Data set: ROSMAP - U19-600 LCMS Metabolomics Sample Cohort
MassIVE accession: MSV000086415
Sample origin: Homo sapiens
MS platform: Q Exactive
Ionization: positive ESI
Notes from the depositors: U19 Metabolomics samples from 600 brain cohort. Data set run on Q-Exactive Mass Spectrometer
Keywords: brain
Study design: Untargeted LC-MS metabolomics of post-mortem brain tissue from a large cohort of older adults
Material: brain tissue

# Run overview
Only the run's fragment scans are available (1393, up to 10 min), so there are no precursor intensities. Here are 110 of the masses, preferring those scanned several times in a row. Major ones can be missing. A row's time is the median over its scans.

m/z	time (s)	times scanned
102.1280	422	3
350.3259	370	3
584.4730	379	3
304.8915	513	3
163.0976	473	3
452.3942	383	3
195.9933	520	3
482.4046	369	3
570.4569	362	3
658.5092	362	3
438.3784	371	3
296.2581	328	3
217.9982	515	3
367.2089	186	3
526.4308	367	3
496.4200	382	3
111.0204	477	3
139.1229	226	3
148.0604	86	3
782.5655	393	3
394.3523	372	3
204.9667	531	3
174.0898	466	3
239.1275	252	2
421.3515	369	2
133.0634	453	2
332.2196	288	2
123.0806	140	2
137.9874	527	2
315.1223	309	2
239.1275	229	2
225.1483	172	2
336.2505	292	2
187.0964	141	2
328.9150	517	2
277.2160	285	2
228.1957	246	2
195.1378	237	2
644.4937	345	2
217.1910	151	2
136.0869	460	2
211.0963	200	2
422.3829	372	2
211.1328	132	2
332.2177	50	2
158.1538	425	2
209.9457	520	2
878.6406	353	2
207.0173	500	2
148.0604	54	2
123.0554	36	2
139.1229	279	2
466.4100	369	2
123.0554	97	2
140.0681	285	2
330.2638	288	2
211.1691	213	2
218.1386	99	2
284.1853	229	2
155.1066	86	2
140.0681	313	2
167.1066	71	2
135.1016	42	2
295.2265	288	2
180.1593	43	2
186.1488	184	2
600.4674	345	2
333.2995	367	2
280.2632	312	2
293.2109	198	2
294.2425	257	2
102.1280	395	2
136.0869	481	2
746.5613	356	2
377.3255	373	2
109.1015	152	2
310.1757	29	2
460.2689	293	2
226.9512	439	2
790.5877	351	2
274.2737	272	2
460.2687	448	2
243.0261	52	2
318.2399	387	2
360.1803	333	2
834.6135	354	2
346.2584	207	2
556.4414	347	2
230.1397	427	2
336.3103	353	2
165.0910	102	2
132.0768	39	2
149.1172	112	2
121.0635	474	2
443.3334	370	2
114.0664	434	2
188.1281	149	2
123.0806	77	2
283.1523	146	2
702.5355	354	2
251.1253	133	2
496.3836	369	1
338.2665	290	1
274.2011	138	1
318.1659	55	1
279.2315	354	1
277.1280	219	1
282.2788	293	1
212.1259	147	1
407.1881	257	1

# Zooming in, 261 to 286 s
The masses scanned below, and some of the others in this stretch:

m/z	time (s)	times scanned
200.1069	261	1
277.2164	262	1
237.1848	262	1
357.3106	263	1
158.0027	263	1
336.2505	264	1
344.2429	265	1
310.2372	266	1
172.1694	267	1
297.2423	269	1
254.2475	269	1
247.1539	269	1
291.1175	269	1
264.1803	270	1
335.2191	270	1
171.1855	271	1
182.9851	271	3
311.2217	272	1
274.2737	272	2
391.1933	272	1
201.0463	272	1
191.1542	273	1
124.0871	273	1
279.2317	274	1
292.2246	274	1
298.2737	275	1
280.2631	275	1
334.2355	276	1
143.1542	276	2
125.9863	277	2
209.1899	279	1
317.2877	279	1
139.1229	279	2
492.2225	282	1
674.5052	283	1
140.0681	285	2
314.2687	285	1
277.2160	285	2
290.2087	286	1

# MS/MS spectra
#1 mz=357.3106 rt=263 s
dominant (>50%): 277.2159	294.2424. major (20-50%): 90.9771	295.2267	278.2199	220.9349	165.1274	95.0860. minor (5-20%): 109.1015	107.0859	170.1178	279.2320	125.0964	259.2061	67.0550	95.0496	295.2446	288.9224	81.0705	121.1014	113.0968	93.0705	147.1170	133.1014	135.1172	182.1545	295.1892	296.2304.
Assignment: Best ion formula, uncertain: C20H41N2O3+. Another ion of the same compound would help confirm this. Some main peaks are unassigned, so the spectrum may be mixed.

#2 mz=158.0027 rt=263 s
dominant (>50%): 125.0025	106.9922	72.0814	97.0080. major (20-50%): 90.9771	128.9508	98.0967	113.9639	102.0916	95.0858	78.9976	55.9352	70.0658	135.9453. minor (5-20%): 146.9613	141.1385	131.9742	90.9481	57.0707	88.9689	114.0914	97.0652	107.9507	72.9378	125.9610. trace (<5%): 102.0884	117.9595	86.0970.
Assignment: Formula: undetermined. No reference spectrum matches.

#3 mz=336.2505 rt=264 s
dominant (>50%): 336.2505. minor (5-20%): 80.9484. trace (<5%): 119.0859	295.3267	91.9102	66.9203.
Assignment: The ion is C18H35NNaO3+. A better scan would help confirm this.

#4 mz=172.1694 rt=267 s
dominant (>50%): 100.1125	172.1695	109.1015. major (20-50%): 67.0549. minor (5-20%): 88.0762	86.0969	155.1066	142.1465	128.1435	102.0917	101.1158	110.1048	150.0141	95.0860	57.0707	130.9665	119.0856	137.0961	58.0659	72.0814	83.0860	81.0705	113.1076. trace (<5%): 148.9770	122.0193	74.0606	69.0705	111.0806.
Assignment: C10H22NO+; most likely C10H21NO as [M+H]+. No structure assigned. Confidence 0.81.
Fragment ions:
- 172.1695 C10H22NO+ (precursor)
- 128.1435 C8H18N+ (loss of C2H4O)
- 109.1015 C8H13+
- 102.0917 C5H12NO+ (loss of C5H10)
- 100.1125 C6H14N+ (loss of C4H8O)
- 95.0860 C7H11+
- 88.0762 C4H10NO+ (loss of C6H12)
- 86.0969 C5H12N+ (loss of C5H10O)
- 83.0860 C6H11+ (loss of C4H11NO)
- 81.0705 C6H9+
- 74.0606 C3H8NO+ (loss of C7H14)
- 72.0814 C4H10N+ (loss of C6H12O)
- 67.0549 C5H7+
- 58.0659 C3H8N+ (loss of C7H14O)
- 57.0707 C4H9+ (loss of C6H13NO)

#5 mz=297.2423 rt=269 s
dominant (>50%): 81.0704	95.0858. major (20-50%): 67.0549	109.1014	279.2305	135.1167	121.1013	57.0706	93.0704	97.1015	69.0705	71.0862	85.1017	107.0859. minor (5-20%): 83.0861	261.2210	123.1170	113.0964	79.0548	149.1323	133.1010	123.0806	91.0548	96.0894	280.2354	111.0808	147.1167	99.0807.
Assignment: A weak lead: FA 18:1;O2, C18H34O4, [M+H-H2O]+. Confidence 0.54.
Fragment ions:
- 261.2210 C18H29O+ (loss of 2 H2O)
- 149.1323 C11H17+ (loss of C7H16O3)
- 147.1167 C11H15+
- 135.1167 C10H15+ (loss of C8H18O3)
- 133.1010 C10H13+
- 123.1170 C9H15+ (loss of C9H18O3)
- 123.0806 C8H11O+ (loss of C10H22O2)
- 121.1013 C9H13+ (loss of C9H20O3)
- 113.0964 C7H13O+ (loss of C11H20O2)
- 111.0808 C7H11O+ (loss of C11H22O2)
- 109.1014 C8H13+ (loss of C10H20O3)
- 107.0859 C8H11+ (loss of C10H22O3)
- 99.0807 C6H11O+ (loss of C12H22O2)
- 97.1015 C7H13+
- 95.0858 C7H11+
- 93.0704 C7H9+
- 91.0548 C7H7+
- 85.1017 C6H13+
- 83.0861 C6H11+
- 81.0704 C6H9+
- 79.0548 C6H7+
- 71.0862 C5H11+
- 69.0705 C5H9+
- 67.0549 C5H7+
- 57.0706 C4H9+

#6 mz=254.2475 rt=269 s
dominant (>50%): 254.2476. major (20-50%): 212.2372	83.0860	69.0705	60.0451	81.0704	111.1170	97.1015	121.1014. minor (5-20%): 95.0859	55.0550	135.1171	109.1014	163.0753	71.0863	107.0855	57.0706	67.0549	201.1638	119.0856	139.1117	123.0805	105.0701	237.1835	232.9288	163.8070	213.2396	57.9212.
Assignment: C16H32NO+; most likely C16H31NO as [M+H]+. No structure assigned. Confidence 0.85.
Chance of each structure for C16H31NO [M+H]+:
- N-[(E)-tetradec-2-enyl]acetamide, CCCCCCCCCCCC=CCNC(C)=O, p=22%
- not listed, p=78%
Fragment ions:
- 254.2476 C16H32NO+ (precursor)
- 212.2372 C14H30N+ (loss of C2H2O)
- 139.1117 C9H15O+ (loss of C7H17N)
- 135.1171 C10H15+
- 123.0805 C8H11O+
- 121.1014 C9H13+
- 119.0856 C9H11+
- 111.1170 C8H15+ (loss of C8H17NO)
- 109.1014 C8H13+ (loss of C8H19NO)
- 107.0855 C8H11+
- 105.0701 C8H9+
- 97.1015 C7H13+ (loss of C9H19NO)
- 95.0859 C7H11+ (loss of C9H21NO)
- 83.0860 C6H11+ (loss of C10H21NO)
- 81.0704 C6H9+ (loss of C10H23NO)
- 71.0863 C5H11+ (loss of C11H21NO)
- 69.0705 C5H9+ (loss of C11H23NO)
- 67.0549 C5H7+ (loss of C11H25NO)
- 60.0451 C2H6NO+ (loss of C14H26)
- 57.0706 C4H9+ (loss of C12H23NO)
- 55.0550 C4H7+ (loss of C12H25NO)

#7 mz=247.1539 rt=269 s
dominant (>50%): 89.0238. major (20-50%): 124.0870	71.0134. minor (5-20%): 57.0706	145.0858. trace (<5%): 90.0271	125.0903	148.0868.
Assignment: [M+H]+ of C12H22O5; best candidate, uncertain: dibutyl (s)-malate, CCCCOC(=O)CC(O)C(=O)OCCCC. Confidence 0.67.
Chance of each structure for C12H22O5 [M+H]+:
- dibutyl (s)-malate, CCCCOC(=O)CC(O)C(=O)OCCCC, p=67%
- not listed, p=33%
Fragment ions:
- 145.0858 C7H13O3+ (loss of C5H10O2)
- 89.0238 C3H5O3+ (loss of C9H18O2)
- 71.0134 C3H3O2+ (loss of C9H20O3)
- 57.0706 C4H9+ (loss of C8H14O5)

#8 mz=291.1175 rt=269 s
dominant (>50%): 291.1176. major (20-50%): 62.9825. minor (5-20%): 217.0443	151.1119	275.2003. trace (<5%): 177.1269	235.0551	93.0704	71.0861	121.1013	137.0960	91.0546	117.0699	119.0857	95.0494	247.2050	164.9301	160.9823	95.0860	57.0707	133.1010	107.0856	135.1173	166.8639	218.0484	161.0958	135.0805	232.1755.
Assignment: Appears at about the same time as scan 7, and together they fit one molecule, C12H22O5, as [M+H]+ there and [M+2Na-H]+ here. Going by this scan only: Losses from the precursor: C4H8 to 235.0551. Small ions: 151.1119 C10H15O+, 137.0960 C9H13O+, 135.1173 C10H15+, 135.0805 C9H11O+, 133.1010 C10H13+, 121.1013 C9H13+, 119.0857 C9H11+, 117.0699 C9H9+, 107.0856 C8H11+, 95.0860 C7H11+, 95.0494 C6H7O+, 93.0704 C7H9+, 91.0546 C7H7+, 71.0861 C5H11+. Formula: undetermined. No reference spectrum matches.

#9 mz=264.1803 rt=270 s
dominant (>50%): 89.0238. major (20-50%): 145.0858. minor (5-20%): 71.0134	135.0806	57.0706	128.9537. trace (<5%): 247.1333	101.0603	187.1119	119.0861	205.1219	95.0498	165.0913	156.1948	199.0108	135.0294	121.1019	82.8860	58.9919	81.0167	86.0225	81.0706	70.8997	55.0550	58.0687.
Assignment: Elutes with scan 7, and the two masses fit one molecule, C12H22O5, as [M+H]+ there and [M+NH4]+ here. [M+NH4]+ of C12H22O5, probably dibutyl (s)-malate, CCCCOC(=O)CC(O)C(=O)OCCCC. Confidence 0.71.
Chance of each structure for C12H22O5 [M+NH4]+:
- dibutyl (s)-malate, CCCCOC(=O)CC(O)C(=O)OCCCC, p=71%
- not listed, p=29%
Fragment ions:
- 145.0858 C7H13O3+ (loss of C5H13NO2)
- 135.0806 C9H11O+
- 89.0238 C3H5O3+ (loss of C9H21NO2)
- 71.0134 C3H3O2+
- 57.0706 C4H9+

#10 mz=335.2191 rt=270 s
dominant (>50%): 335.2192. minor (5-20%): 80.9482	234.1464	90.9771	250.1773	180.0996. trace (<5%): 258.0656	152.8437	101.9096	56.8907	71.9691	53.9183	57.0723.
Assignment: The ion is C18H32NaO4+. Another ion of the same compound would help confirm this.

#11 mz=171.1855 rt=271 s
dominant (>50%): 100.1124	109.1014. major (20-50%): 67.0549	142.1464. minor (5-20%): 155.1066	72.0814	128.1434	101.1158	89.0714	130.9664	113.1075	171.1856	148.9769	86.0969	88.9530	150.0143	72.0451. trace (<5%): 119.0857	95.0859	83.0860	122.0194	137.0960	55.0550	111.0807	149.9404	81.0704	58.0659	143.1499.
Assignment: C10H23N2+; most likely C10H22N2 as [M+H]+. No structure assigned. Confidence 0.84.
Fragment ions:
- 171.1856 C10H23N2+ (precursor)
- 128.1434 C8H18N+ (loss of C2H5N)
- 113.1075 C6H13N2+ (loss of C4H10)
- 100.1124 C6H14N+ (loss of C4H9N)
- 86.0969 C5H12N+ (loss of C5H11N)
- 72.0814 C4H10N+ (loss of C6H13N)
- 67.0549 C5H7+

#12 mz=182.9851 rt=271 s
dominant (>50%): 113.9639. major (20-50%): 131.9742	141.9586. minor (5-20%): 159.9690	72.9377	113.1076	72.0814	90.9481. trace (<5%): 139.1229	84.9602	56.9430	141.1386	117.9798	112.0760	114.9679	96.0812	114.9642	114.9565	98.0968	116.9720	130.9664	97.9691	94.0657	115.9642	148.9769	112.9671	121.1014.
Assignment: Reads as inorganic or metal-containing ion. Confidence 0.80.

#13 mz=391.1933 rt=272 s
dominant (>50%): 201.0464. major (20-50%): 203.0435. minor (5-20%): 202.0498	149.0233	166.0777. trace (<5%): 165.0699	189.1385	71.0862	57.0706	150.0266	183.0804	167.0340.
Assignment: [M+H]+ of C25H27ClN2, probably Meclizine, Cc1cccc(CN2CCN(C(c3ccccc3)c3ccc(Cl)cc3)CC2)c1. Confidence 0.89. Likely class: Benzene and substituted derivatives.
Chance of each structure for C25H27ClN2 [M+H]+:
- Meclizine, Cc1cccc(CN2CCN(C(c3ccccc3)c3ccc(Cl)cc3)CC2)c1, p=89%
- Cc1ccccc1CN1CCN(C(c2ccccc2)c2ccc(Cl)cc2)CC1, p=3%
- not listed, p=8%
Fragment ions:
- 201.0464 C13H10Cl+ (loss of C12H18N2)

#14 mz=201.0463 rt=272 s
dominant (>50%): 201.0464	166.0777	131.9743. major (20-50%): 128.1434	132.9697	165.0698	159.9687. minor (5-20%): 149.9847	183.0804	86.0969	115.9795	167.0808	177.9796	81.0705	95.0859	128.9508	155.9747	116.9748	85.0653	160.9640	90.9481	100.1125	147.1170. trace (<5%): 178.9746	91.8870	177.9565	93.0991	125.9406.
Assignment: Losses from the precursor: HCl to 165.0698. Formula: undetermined. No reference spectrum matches.

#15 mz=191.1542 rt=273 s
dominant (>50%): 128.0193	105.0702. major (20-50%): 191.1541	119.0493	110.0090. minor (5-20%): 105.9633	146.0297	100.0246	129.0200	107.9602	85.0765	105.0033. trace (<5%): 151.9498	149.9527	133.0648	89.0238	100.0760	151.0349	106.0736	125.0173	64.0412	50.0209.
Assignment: Small ions: 105.0702 C8H9+, 85.0765 C4H9N2+. Formula: undetermined. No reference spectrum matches.

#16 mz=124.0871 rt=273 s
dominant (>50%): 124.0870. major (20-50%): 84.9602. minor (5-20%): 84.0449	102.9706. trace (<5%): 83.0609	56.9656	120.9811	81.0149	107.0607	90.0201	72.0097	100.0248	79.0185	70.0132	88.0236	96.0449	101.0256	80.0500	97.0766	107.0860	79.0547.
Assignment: Best ion formula, uncertain: C6H10N3+. This spectrum alone may not be enough to confirm it.

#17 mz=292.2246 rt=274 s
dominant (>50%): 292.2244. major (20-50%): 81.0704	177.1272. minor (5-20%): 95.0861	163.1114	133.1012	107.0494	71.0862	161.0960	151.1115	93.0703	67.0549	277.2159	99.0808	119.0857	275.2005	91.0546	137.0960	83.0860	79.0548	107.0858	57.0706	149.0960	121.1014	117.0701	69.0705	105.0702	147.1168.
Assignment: Small ions: 99.0808 C6H11O+, 95.0861 C7H11+, 91.0546 C7H7+, 83.0860 C6H11+, 81.0704 C6H9+, 79.0548 C6H7+, 69.0705 C5H9+. Formula: undetermined. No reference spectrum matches.

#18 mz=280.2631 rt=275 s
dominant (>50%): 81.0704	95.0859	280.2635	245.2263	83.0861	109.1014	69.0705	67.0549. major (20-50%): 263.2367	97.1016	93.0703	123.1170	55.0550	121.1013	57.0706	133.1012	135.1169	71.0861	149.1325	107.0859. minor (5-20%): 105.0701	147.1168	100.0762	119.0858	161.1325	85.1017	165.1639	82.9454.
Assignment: A weak lead: FA 18:2 amide, C18H33NO, [M+H]+. Confidence 0.66.
Fragment ions:
- 280.2635 C18H34NO+ (precursor)
- 263.2367 C18H31O+ (loss of NH3)
- 245.2263 C18H29+ (loss of H2O + NH3)
- 165.1639 C12H21+ (loss of C6H13NO)
- 149.1325 C11H17+ (loss of C7H17NO)
- 147.1168 C11H15+
- 135.1169 C10H15+ (loss of C8H19NO)
- 133.1012 C10H13+
- 123.1170 C9H15+ (loss of C9H19NO)
- 121.1013 C9H13+ (loss of C9H21NO)
- 119.0858 C9H11+
- 109.1014 C8H13+ (loss of C10H21NO)
- 107.0859 C8H11+ (loss of C10H23NO)
- 105.0701 C8H9+
- 100.0762 C5H10NO+ (loss of C13H24)
- 97.1016 C7H13+ (loss of C11H21NO)
- 95.0859 C7H11+ (loss of C11H23NO)
- 93.0703 C7H9+ (loss of C11H25NO)
- 85.1017 C6H13+ (loss of C12H21NO)
- 83.0861 C6H11+ (loss of C12H23NO)
- 81.0704 C6H9+ (loss of C12H25NO)
- 71.0861 C5H11+
- 69.0705 C5H9+
- 67.0549 C5H7+
- 57.0706 C4H9+
- 55.0550 C4H7+

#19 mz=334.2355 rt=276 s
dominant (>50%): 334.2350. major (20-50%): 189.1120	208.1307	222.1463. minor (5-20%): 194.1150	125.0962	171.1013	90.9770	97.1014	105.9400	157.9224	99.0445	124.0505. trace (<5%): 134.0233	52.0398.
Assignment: Best ion formula, uncertain: C18H33NNaO3+. A better scan would help confirm this. Confidence 0.72.
Fragment ions:
- 334.2350 C18H33NNaO3+ (precursor)
- 222.1463 C11H21NNaO2+ (loss of C7H12O)
- 208.1307 C10H19NNaO2+ (loss of C8H14O)
- 194.1150 C9H17NNaO2+ (loss of C9H16O)
- 171.1013 C9H15O3+ (loss of C9H18NNa)
- 125.0962 C8H13O+
- 99.0445 C5H7O2+
- 97.1014 C7H13+

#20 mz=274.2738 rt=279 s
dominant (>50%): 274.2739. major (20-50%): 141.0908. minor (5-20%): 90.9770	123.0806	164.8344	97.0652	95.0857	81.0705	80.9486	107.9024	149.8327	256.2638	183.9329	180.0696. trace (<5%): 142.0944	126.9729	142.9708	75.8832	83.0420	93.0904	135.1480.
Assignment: Best ion formula, uncertain: C16H36NO2+.

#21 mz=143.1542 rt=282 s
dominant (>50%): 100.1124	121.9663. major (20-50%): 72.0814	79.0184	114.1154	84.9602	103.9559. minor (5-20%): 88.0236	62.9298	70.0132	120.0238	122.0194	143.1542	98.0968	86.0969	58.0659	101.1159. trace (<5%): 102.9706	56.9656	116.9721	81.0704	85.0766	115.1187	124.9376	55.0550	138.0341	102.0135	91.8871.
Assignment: C8H19N2+; most likely C8H18N2 as [M+H]+. No structure assigned. Some main peaks are unassigned, so the spectrum may be mixed.

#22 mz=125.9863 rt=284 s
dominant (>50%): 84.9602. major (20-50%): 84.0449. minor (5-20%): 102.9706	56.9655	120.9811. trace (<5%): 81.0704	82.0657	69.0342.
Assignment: Probably not a sample metabolite as such: calcium adduct ion, CaC3H4NO2+. Confidence 0.65.

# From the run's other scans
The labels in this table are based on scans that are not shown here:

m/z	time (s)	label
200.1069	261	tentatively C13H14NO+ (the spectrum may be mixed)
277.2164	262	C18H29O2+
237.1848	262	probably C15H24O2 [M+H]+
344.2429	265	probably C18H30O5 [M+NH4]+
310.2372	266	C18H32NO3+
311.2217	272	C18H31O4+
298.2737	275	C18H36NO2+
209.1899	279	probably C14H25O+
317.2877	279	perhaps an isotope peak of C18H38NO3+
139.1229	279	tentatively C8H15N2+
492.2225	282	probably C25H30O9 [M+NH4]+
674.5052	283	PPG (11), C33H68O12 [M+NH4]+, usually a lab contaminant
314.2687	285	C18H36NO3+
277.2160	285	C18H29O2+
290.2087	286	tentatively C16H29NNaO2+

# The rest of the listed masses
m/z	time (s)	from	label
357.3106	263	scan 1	tentatively C20H41N2O3+ (the spectrum may be mixed)
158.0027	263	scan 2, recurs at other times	unlabelled (perhaps background, or a peak's tail)
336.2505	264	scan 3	probably C18H35NNaO3+
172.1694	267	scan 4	probably C10H21NO [M+H]+
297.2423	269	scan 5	tentatively FA 18:1;O2, C18H34O4 [M+H-H2O]+
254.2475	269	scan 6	probably C16H31NO [M+H]+
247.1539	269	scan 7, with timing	probably [M+H]+ of the molecule that gives 264.1803 (likely dibutyl (s)-malate), usually a lab contaminant
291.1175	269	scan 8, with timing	probably [M+2Na-H]+ of the molecule that gives 264.1803 (likely dibutyl (s)-malate), usually a lab contaminant
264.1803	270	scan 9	likely dibutyl (s)-malate, C12H22O5 [M+NH4]+, usually a lab contaminant
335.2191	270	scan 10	probably C18H32NaO4+
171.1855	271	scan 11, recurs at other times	probably C10H22N2 [M+H]+ (perhaps background, or a peak's tail)
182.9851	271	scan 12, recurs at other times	probably an inorganic or metal-containing ion (perhaps background, or a peak's tail)
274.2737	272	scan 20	tentatively C16H36NO2+
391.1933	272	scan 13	likely Meclizine, C25H27ClN2 [M+H]+
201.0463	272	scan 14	unlabelled
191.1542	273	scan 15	unlabelled
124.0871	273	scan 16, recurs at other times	tentatively C6H10N3+ (perhaps background, or a peak's tail)
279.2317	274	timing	probably [M+H-2H2O]+ of the molecule that gives 297.2423 (tentatively FA 18:1;O2)
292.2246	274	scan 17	unlabelled
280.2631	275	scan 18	tentatively FA 18:2 amide, C18H33NO [M+H]+
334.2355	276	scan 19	tentatively C18H33NNaO3+
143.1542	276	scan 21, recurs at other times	probably C8H18N2 [M+H]+ (the spectrum may be mixed) (perhaps background, or a peak's tail)
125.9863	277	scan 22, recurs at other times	probably a calcium adduct ion (perhaps background, or a peak's tail)
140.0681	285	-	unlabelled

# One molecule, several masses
- At 269 s, 2 masses probably come from one molecule, tentatively FA 18:1;O2 (C18H34O4): 297.2423 [M+H-H2O]+ and 279.2317 [M+H-2H2O]+.
- At 270 s, 3 masses probably come from one molecule, likely dibutyl (s)-malate (C12H22O5), usually a lab contaminant: 264.1803 [M+NH4]+, 247.1539 [M+H]+ and 291.1175 [M+2Na-H]+.